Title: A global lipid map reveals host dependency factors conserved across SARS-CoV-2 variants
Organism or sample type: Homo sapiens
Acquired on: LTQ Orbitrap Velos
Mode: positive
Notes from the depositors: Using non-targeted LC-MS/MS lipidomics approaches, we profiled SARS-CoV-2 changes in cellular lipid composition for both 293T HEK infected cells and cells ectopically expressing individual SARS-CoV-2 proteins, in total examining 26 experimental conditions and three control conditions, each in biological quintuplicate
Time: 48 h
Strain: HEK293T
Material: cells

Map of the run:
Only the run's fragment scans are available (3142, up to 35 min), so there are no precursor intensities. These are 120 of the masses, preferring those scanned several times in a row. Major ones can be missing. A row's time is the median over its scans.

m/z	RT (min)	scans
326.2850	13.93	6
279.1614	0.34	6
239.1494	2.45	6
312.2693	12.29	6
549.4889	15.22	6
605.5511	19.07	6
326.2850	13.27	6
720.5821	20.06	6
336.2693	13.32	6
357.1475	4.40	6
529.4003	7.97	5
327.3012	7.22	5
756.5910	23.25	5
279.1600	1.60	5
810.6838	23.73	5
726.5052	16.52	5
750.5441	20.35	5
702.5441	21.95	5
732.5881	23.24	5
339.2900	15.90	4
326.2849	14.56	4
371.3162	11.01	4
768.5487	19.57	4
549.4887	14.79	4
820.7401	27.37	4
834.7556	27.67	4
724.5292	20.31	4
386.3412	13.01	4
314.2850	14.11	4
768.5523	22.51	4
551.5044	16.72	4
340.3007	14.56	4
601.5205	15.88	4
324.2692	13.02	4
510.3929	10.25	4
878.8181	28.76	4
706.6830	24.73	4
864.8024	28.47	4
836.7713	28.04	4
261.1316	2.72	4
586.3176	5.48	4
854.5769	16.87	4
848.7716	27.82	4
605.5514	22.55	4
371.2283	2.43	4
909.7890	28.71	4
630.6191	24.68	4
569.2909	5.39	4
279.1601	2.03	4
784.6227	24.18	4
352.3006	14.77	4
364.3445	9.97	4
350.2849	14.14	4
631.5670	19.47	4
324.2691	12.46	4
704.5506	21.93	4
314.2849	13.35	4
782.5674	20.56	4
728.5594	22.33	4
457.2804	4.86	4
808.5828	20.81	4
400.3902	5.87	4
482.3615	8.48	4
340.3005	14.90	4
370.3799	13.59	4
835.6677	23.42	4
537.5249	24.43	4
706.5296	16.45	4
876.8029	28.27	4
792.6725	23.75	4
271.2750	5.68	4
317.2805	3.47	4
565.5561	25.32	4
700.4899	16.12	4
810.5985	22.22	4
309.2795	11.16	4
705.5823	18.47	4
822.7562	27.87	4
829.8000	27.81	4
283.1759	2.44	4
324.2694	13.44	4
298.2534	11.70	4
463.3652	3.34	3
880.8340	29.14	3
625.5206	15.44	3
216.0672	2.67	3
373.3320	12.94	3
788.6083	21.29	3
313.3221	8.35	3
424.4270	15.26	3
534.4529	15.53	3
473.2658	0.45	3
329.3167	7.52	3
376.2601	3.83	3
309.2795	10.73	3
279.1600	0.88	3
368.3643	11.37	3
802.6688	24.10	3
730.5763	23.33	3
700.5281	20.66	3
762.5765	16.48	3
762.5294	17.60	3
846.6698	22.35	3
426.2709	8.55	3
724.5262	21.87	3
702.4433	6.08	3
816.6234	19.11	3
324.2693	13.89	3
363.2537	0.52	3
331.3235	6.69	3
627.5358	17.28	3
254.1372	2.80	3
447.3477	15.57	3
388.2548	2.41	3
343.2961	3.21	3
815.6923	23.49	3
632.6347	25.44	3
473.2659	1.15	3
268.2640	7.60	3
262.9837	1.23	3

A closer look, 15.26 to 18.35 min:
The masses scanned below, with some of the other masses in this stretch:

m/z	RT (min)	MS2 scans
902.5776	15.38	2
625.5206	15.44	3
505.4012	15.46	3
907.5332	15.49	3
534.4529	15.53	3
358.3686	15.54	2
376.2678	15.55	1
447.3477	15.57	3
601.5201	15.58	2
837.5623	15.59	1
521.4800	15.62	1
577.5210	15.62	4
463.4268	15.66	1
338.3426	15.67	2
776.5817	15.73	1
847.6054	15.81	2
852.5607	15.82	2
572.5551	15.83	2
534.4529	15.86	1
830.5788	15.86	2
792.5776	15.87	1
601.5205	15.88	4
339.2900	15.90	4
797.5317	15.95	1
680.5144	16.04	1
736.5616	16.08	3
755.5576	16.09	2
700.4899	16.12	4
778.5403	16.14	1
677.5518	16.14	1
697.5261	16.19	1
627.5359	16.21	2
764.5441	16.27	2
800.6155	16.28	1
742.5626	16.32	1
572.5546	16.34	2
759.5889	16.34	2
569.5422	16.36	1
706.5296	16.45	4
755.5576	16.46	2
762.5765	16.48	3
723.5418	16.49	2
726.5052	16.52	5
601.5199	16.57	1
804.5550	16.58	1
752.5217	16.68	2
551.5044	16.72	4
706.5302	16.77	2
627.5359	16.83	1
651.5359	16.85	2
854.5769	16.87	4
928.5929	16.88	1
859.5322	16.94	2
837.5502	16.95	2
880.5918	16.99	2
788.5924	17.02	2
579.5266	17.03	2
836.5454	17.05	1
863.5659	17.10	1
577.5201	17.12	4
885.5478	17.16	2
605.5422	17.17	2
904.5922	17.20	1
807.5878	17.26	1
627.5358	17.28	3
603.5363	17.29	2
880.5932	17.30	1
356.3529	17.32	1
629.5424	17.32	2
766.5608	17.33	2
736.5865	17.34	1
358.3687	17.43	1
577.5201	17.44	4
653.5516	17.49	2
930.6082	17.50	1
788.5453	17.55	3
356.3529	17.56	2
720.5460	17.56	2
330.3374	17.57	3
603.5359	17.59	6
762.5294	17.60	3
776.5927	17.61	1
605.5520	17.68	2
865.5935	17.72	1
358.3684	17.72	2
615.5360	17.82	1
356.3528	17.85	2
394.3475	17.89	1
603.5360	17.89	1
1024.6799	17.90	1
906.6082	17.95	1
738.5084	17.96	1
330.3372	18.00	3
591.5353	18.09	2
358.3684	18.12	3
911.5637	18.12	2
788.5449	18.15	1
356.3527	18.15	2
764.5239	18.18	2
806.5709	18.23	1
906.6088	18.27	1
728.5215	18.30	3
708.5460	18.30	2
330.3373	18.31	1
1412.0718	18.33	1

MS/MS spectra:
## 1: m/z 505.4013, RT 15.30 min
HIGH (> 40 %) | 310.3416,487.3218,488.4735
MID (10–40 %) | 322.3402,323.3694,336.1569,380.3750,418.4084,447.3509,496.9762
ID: Ion formula probably C30H53N2O4+. This scan alone may not settle the call.

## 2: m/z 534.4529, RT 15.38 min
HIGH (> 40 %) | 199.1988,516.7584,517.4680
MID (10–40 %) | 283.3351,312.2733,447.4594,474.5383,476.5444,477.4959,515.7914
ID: Composition C33H60NO4+; not identified further. This scan alone may not settle the call. Much of the strong signal is not assigned to this ion.

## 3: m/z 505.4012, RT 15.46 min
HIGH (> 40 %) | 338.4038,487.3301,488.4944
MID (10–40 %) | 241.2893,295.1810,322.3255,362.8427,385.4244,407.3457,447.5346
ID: Ion formula probably C30H53N2O4+. This scan alone may not settle the call. Much of the strong signal is not assigned to this ion.

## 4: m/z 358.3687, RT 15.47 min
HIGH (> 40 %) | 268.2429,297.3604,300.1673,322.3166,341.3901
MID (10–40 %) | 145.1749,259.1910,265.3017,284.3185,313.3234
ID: Ion formula probably C22H48NO2+. Much of the strong signal is not assigned to this ion.

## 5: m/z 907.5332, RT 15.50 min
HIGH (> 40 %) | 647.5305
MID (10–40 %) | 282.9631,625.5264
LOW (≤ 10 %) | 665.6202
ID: Ion C47H81NaO13P+, likely [M+Na]+ of C47H81O13P; structure open. Confidence 0.91. Likely class: Glycerophospholipids. This scan alone may not settle the call.
Fragment ions:
  282.9631 C8H5NaO8P+

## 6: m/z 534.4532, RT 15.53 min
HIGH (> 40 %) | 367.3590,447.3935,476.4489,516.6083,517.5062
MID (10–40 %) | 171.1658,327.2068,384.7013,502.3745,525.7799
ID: Ion formula probably C33H60NO4+. This scan alone may not settle the call. Much of the strong signal is not assigned to this ion.

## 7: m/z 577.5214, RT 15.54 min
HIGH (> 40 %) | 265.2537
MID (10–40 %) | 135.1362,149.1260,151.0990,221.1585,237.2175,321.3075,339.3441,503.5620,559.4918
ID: Ion formula probably C37H69O4+. This scan alone may not settle the call.

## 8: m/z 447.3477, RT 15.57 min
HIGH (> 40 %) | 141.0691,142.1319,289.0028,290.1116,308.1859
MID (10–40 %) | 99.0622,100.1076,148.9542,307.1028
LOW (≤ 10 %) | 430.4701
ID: Ion formula probably C28H47O4+. This scan alone may not settle the call. Much of the strong signal is not assigned to this ion.

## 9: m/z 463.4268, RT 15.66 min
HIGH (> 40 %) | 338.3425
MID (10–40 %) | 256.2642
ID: Ion formula probably C29H55N2O2+. Confidence 0.85.
Fragment ions:
  256.2642 C16H34NO+
  338.3425 C22H44NO+ loss of C7H11NO

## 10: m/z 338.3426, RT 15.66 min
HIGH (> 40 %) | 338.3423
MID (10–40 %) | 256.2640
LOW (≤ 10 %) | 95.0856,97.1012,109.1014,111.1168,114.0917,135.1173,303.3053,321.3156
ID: Composition C22H44NO+; not identified further. Confidence 1.00.
Fragment ions:
  95.0856 C7H11+
  97.1012 C7H13+
  109.1014 C8H13+
  111.1168 C8H15+
  114.0917 C6H12NO+
  135.1173 C10H15+
  256.2640 C16H34NO+ loss of C6H10
  303.3053 C22H39+ loss of H2O + NH3
  321.3156 C22H41O+ loss of NH3
  338.3423 C22H44NO+ precursor

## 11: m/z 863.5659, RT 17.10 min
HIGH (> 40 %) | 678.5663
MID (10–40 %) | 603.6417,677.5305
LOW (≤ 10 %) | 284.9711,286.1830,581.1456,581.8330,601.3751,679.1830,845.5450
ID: A weak lead: PI 36:2, C45H83O13P, [M+H]+. This ion alone may not settle the call. Confidence 0.66.
Fragment ions:
  677.5305 C41H74O5P+ loss of C4H10O8

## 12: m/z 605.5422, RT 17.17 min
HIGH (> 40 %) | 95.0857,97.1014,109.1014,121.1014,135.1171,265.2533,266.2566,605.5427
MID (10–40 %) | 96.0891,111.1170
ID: Fragments with one fitting formula: 135.1171 C10H15+, 121.1014 C9H13+, 111.1170 C8H15+, 109.1014 C8H13+, 97.1014 C7H13+, 95.0857 C7H11+. Formula: undetermined. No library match.

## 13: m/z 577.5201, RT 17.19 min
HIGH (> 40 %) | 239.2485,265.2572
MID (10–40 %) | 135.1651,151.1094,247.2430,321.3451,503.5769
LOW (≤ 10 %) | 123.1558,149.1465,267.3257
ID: Ion formula probably C37H69O4+. Much of the strong signal is not assigned to this ion.

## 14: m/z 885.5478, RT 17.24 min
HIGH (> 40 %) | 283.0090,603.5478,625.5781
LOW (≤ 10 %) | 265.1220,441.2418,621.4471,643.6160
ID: Elutes with scan 11, and the two masses fit one molecule, C45H83O13P, as [M+H]+ there and [M+Na]+ here. So this ion is probably C45H83NaO13P+.
Fragment ions:
  283.0090 C11H7O9+
  625.5781 C39H77O5+

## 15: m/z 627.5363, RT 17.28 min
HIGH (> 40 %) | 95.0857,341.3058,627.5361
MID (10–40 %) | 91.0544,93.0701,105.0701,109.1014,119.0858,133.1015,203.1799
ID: Ion formula probably C41H71O4+.
Fragment ions:
  91.0544 C7H7+
  93.0701 C7H9+
  95.0857 C7H11+
  105.0701 C8H9+
  109.1014 C8H13+
  119.0858 C9H11+
  133.1015 C10H13+
  203.1799 C15H23+
  341.3058 C21H41O3+
  627.5361 C41H71O4+ precursor

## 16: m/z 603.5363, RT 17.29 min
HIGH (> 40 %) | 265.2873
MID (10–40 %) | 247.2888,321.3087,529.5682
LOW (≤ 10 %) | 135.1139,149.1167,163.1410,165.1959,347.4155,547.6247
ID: Ion formula probably C39H71O4+.

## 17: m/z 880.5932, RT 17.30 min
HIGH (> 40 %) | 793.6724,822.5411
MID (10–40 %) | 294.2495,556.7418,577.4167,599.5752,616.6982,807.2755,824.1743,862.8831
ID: Ion formula probably C45H87NO13P+. This scan alone may not settle the call. Much of the strong signal is not assigned to this ion.

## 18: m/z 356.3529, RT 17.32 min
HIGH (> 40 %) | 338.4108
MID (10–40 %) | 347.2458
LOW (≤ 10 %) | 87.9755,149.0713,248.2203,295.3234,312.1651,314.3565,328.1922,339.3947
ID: Composition C22H46NO2+; not identified further. Much of the strong signal is not assigned to this ion.

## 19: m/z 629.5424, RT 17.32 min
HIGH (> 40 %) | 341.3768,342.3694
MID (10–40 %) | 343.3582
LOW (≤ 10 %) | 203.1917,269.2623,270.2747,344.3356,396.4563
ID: Ion formula probably C41H71O4+. The selected precursor is its M+2 isotope peak.

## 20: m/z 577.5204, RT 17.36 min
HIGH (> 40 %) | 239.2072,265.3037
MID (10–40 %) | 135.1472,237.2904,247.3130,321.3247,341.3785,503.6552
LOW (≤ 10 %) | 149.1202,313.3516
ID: Composition C37H69O4+; not identified further. This scan alone may not settle the call. Much of the strong signal is not assigned to this ion.

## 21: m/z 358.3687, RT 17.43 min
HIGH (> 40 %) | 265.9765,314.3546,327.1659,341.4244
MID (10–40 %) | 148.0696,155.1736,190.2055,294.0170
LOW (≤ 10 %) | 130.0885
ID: Ion formula probably C22H48NO2+.

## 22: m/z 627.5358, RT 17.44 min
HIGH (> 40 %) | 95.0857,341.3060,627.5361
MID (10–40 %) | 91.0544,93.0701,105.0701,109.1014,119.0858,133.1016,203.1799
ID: Ion formula probably C41H71O4+.
Fragment ions:
  91.0544 C7H7+
  93.0701 C7H9+
  95.0857 C7H11+
  105.0701 C8H9+
  109.1014 C8H13+
  119.0858 C9H11+
  133.1016 C10H13+
  203.1799 C15H23+
  341.3060 C21H41O3+
  627.5361 C41H71O4+ precursor

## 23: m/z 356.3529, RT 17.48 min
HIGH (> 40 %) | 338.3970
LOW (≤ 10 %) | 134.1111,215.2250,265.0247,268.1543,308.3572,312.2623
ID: Composition C22H46NO2+; not identified further. Much of the strong signal is not assigned to this ion.

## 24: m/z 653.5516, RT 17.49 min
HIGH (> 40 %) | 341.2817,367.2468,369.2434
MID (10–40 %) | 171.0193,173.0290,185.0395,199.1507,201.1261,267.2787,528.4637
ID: Composition C43H73O4+; not identified further. This scan alone may not settle the call. Much of the strong signal is not assigned to this ion.

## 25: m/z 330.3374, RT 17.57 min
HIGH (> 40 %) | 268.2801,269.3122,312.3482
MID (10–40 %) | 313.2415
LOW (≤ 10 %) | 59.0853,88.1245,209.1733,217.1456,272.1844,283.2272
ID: Ion formula probably C20H44NO2+. This scan alone may not settle the call. Much of the strong signal is not assigned to this ion.

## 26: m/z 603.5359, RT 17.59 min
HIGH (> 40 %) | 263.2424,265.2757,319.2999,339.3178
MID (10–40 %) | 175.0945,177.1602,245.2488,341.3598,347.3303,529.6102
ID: Ion formula probably C39H71O4+. Much of the strong signal is not assigned to this ion.

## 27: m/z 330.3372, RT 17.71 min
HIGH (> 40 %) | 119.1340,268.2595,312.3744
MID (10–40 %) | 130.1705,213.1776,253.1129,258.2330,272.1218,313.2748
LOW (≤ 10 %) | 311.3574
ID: Ion formula probably C20H44NO2+. Much of the strong signal is not assigned to this ion.

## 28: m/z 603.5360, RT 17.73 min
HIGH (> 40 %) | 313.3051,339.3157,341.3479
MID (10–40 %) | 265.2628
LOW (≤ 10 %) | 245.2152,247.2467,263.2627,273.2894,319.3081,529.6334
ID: Composition C39H71O4+; not identified further. This scan alone may not settle the call. Much of the strong signal is not assigned to this ion.

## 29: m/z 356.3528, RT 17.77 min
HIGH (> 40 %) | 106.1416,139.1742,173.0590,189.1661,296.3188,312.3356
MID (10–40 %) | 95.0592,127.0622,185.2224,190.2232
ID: Ion formula probably C22H46NO2+. Much of the strong signal is not assigned to this ion.

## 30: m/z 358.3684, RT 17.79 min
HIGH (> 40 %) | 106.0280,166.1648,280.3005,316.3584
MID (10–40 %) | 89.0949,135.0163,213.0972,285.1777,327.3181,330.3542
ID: Composition C22H48NO2+; not identified further. Much of the strong signal is not assigned to this ion.

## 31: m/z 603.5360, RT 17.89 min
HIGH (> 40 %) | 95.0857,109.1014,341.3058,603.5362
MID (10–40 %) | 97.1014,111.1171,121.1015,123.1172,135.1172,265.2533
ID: Ion C39H71O4+, likely [M+H-H2O]+ of C39H72O5; structure open. Confidence 0.90. Likely class: Glycerolipids.
Fragment ions:
  95.0857 C7H11+
  97.1014 C7H13+
  109.1014 C8H13+
  111.1171 C8H15+
  121.1015 C9H13+
  123.1172 C9H15+
  135.1172 C10H15+
  265.2533 C18H33O+
  341.3058 C21H41O3+
  603.5362 C39H71O4+ precursor

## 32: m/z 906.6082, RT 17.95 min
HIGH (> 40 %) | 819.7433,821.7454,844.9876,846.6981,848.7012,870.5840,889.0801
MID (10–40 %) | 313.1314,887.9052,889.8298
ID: Ion formula probably C47H89NO13P+. This scan alone may not settle the call. Much of the strong signal is not assigned to this ion.

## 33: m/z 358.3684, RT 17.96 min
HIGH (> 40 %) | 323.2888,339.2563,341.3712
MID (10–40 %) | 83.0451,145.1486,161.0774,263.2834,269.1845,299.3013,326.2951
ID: Ion formula probably C22H48NO2+.

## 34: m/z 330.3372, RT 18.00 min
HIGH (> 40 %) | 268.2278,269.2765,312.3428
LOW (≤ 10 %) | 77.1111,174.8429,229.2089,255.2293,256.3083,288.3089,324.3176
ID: Ion formula probably C20H44NO2+. Much of the strong signal is not assigned to this ion.

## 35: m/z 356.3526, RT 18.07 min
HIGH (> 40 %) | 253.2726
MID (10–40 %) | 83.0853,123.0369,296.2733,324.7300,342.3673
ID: Ion formula probably C22H46NO2+. Much of the strong signal is not assigned to this ion.

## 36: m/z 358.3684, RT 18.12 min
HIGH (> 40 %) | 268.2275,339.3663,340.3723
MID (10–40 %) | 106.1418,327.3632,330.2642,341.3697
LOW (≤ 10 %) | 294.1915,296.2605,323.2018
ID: Ion formula probably C22H48NO2+. Much of the strong signal is not assigned to this ion.

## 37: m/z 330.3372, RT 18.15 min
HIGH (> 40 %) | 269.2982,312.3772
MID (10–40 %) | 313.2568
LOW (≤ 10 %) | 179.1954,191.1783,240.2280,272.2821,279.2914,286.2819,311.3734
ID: Ion formula probably C20H44NO2+. Much of the strong signal is not assigned to this ion.

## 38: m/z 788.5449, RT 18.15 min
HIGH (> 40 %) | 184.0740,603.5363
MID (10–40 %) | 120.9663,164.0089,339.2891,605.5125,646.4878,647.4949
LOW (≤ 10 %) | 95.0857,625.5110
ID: Ion C42H79NO10P+, likely [M+H]+ of C42H78NO10P; structure open. Confidence 0.96. Likely class: Glycerophospholipids.
Fragment ions:
  95.0857 C7H11+
  184.0740 C5H15NO4P+
  339.2891 C21H39O3+
  603.5363 C39H71O4+ loss of C3H8NO6P

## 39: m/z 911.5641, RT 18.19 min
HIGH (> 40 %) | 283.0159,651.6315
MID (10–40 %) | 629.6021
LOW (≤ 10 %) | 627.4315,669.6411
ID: A weak lead: PI 38:3, C47H85O13P, [M+Na]+. Confidence 0.67.
Fragment ions:
  651.6315 C42H83O4+

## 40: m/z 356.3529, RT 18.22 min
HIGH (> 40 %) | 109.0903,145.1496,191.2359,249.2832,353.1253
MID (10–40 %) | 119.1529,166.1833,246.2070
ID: Composition C22H46NO2+; not identified further. Much of the strong signal is not assigned to this ion.

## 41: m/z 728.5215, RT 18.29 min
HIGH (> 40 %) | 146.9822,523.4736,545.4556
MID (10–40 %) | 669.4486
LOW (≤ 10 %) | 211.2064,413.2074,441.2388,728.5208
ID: Ion C38H76NNaO8P+, likely [M+Na]+ of C38H76NO8P; structure open. Confidence 0.90. Likely class: Glycerophospholipids.
Fragment ions:
  146.9822 C2H5NaO4P+
  523.4736 C33H63O4+
  669.4486 C35H67NaO8P+ loss of C3H9N
  728.5208 C38H76NNaO8P+ precursor

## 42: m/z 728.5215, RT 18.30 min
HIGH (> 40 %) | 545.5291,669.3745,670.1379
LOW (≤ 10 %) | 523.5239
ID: Composition C38H76NNaO8P+; not identified further. This scan alone may not settle the call. Much of the strong signal is not assigned to this ion.

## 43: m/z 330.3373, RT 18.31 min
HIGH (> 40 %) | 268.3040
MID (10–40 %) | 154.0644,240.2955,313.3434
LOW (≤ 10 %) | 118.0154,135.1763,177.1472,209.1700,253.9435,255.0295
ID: Composition C20H44NO2+; not identified further. Much of the strong signal is not assigned to this ion.

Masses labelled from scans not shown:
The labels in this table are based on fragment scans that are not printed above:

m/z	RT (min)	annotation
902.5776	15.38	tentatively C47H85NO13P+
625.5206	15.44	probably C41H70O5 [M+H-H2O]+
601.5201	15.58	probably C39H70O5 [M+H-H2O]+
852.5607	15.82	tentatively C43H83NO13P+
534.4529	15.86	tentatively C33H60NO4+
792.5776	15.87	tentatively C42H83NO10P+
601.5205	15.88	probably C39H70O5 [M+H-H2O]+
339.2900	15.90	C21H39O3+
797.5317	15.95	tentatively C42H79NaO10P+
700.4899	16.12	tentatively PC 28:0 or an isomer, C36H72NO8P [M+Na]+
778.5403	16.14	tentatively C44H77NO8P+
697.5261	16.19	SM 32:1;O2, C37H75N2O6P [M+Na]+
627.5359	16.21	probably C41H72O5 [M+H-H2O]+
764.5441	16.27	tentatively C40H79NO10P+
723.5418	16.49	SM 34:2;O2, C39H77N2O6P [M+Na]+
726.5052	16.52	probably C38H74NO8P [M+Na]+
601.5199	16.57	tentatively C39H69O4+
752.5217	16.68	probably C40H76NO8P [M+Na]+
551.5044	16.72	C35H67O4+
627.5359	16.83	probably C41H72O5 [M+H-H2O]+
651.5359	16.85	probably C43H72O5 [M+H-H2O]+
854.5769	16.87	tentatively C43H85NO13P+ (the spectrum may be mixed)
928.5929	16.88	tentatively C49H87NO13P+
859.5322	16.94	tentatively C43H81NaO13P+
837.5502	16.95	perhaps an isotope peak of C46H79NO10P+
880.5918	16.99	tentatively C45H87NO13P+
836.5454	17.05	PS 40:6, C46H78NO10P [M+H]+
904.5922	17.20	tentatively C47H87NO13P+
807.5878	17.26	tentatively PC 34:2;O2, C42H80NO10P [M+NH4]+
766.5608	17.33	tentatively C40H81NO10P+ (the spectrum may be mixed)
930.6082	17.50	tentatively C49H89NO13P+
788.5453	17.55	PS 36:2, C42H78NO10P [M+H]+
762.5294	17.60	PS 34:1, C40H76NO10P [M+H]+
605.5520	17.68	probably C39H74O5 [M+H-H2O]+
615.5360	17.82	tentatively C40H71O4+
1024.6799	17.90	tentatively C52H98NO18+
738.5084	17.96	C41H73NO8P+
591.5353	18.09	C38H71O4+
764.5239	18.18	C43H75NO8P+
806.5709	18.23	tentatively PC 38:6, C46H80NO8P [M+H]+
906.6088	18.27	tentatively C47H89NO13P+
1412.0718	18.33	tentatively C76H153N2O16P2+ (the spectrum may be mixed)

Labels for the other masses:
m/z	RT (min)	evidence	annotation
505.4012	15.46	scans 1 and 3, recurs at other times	tentatively C30H53N2O4+ (perhaps background, or a peak's tail)
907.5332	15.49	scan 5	probably C47H81O13P [M+Na]+
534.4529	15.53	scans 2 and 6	probably C33H60NO4+ (the spectrum may be mixed)
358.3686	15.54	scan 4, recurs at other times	tentatively C22H48NO2+ (the spectrum may be mixed) (perhaps background, or a peak's tail)
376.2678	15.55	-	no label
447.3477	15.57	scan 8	tentatively C28H47O4+ (the spectrum may be mixed)
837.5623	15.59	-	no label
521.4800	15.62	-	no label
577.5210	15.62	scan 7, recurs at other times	tentatively C37H69O4+ (perhaps background, or a peak's tail)
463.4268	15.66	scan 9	tentatively C29H55N2O2+
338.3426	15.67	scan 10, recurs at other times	C22H44NO+ (perhaps background, or a peak's tail)
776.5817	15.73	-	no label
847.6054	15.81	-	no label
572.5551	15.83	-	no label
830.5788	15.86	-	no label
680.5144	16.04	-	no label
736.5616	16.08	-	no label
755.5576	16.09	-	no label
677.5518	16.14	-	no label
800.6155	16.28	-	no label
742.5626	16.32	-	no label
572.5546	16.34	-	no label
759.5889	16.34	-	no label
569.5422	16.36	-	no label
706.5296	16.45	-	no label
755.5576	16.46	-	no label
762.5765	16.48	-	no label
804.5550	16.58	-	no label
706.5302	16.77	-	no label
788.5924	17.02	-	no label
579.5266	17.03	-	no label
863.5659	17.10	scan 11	tentatively PI 36:2, C45H83O13P [M+H]+
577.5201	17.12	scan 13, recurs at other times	tentatively C37H69O4+ (the spectrum may be mixed) (perhaps background, or a peak's tail)
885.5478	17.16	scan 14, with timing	probably [M+Na]+ of the molecule that gives 863.5659 (tentatively PI 36:2)
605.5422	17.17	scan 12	no label
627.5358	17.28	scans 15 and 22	tentatively C41H71O4+
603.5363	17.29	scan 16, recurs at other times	tentatively C39H71O4+ (perhaps background, or a peak's tail)
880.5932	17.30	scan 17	tentatively C45H87NO13P+ (the spectrum may be mixed)
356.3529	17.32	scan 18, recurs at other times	probably C22H46NO2+ (the spectrum may be mixed) (perhaps background, or a peak's tail)
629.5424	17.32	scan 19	perhaps an isotope peak of C41H71O4+
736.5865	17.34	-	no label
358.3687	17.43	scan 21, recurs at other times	tentatively C22H48NO2+ (perhaps background, or a peak's tail)
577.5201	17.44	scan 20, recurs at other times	probably C37H69O4+ (the spectrum may be mixed) (perhaps background, or a peak's tail)
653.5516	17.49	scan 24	probably C43H73O4+ (the spectrum may be mixed)
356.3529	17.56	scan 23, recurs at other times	probably C22H46NO2+ (the spectrum may be mixed) (perhaps background, or a peak's tail)
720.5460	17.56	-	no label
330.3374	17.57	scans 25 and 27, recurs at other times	tentatively C20H44NO2+ (the spectrum may be mixed) (perhaps background, or a peak's tail)
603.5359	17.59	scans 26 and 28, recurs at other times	tentatively C39H71O4+ (the spectrum may be mixed) (perhaps background, or a peak's tail)
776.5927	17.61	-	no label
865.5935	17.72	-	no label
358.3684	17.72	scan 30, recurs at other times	probably C22H48NO2+ (the spectrum may be mixed) (perhaps background, or a peak's tail)
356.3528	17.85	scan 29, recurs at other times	tentatively C22H46NO2+ (the spectrum may be mixed) (perhaps background, or a peak's tail)
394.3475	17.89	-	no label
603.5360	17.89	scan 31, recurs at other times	probably C39H72O5 [M+H-H2O]+ (perhaps background, or a peak's tail)
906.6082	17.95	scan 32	tentatively C47H89NO13P+ (the spectrum may be mixed)
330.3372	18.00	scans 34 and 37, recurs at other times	tentatively C20H44NO2+ (the spectrum may be mixed) (perhaps background, or a peak's tail)
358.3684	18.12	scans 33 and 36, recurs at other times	tentatively C22H48NO2+ (perhaps background, or a peak's tail)
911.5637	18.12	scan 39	tentatively PI 38:3, C47H85O13P [M+Na]+
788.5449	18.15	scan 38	probably C42H78NO10P [M+H]+
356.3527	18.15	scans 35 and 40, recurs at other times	tentatively C22H46NO2+ (the spectrum may be mixed) (perhaps background, or a peak's tail)
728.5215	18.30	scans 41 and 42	probably C38H76NO8P [M+Na]+
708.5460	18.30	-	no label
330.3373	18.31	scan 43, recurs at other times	probably C20H44NO2+ (the spectrum may be mixed) (perhaps background, or a peak's tail)

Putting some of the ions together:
- At 17.10 min, 2 masses probably come from one molecule, tentatively PI 36:2 (C45H83O13P): 863.5659 [M+H]+ and 885.5478 [M+Na]+.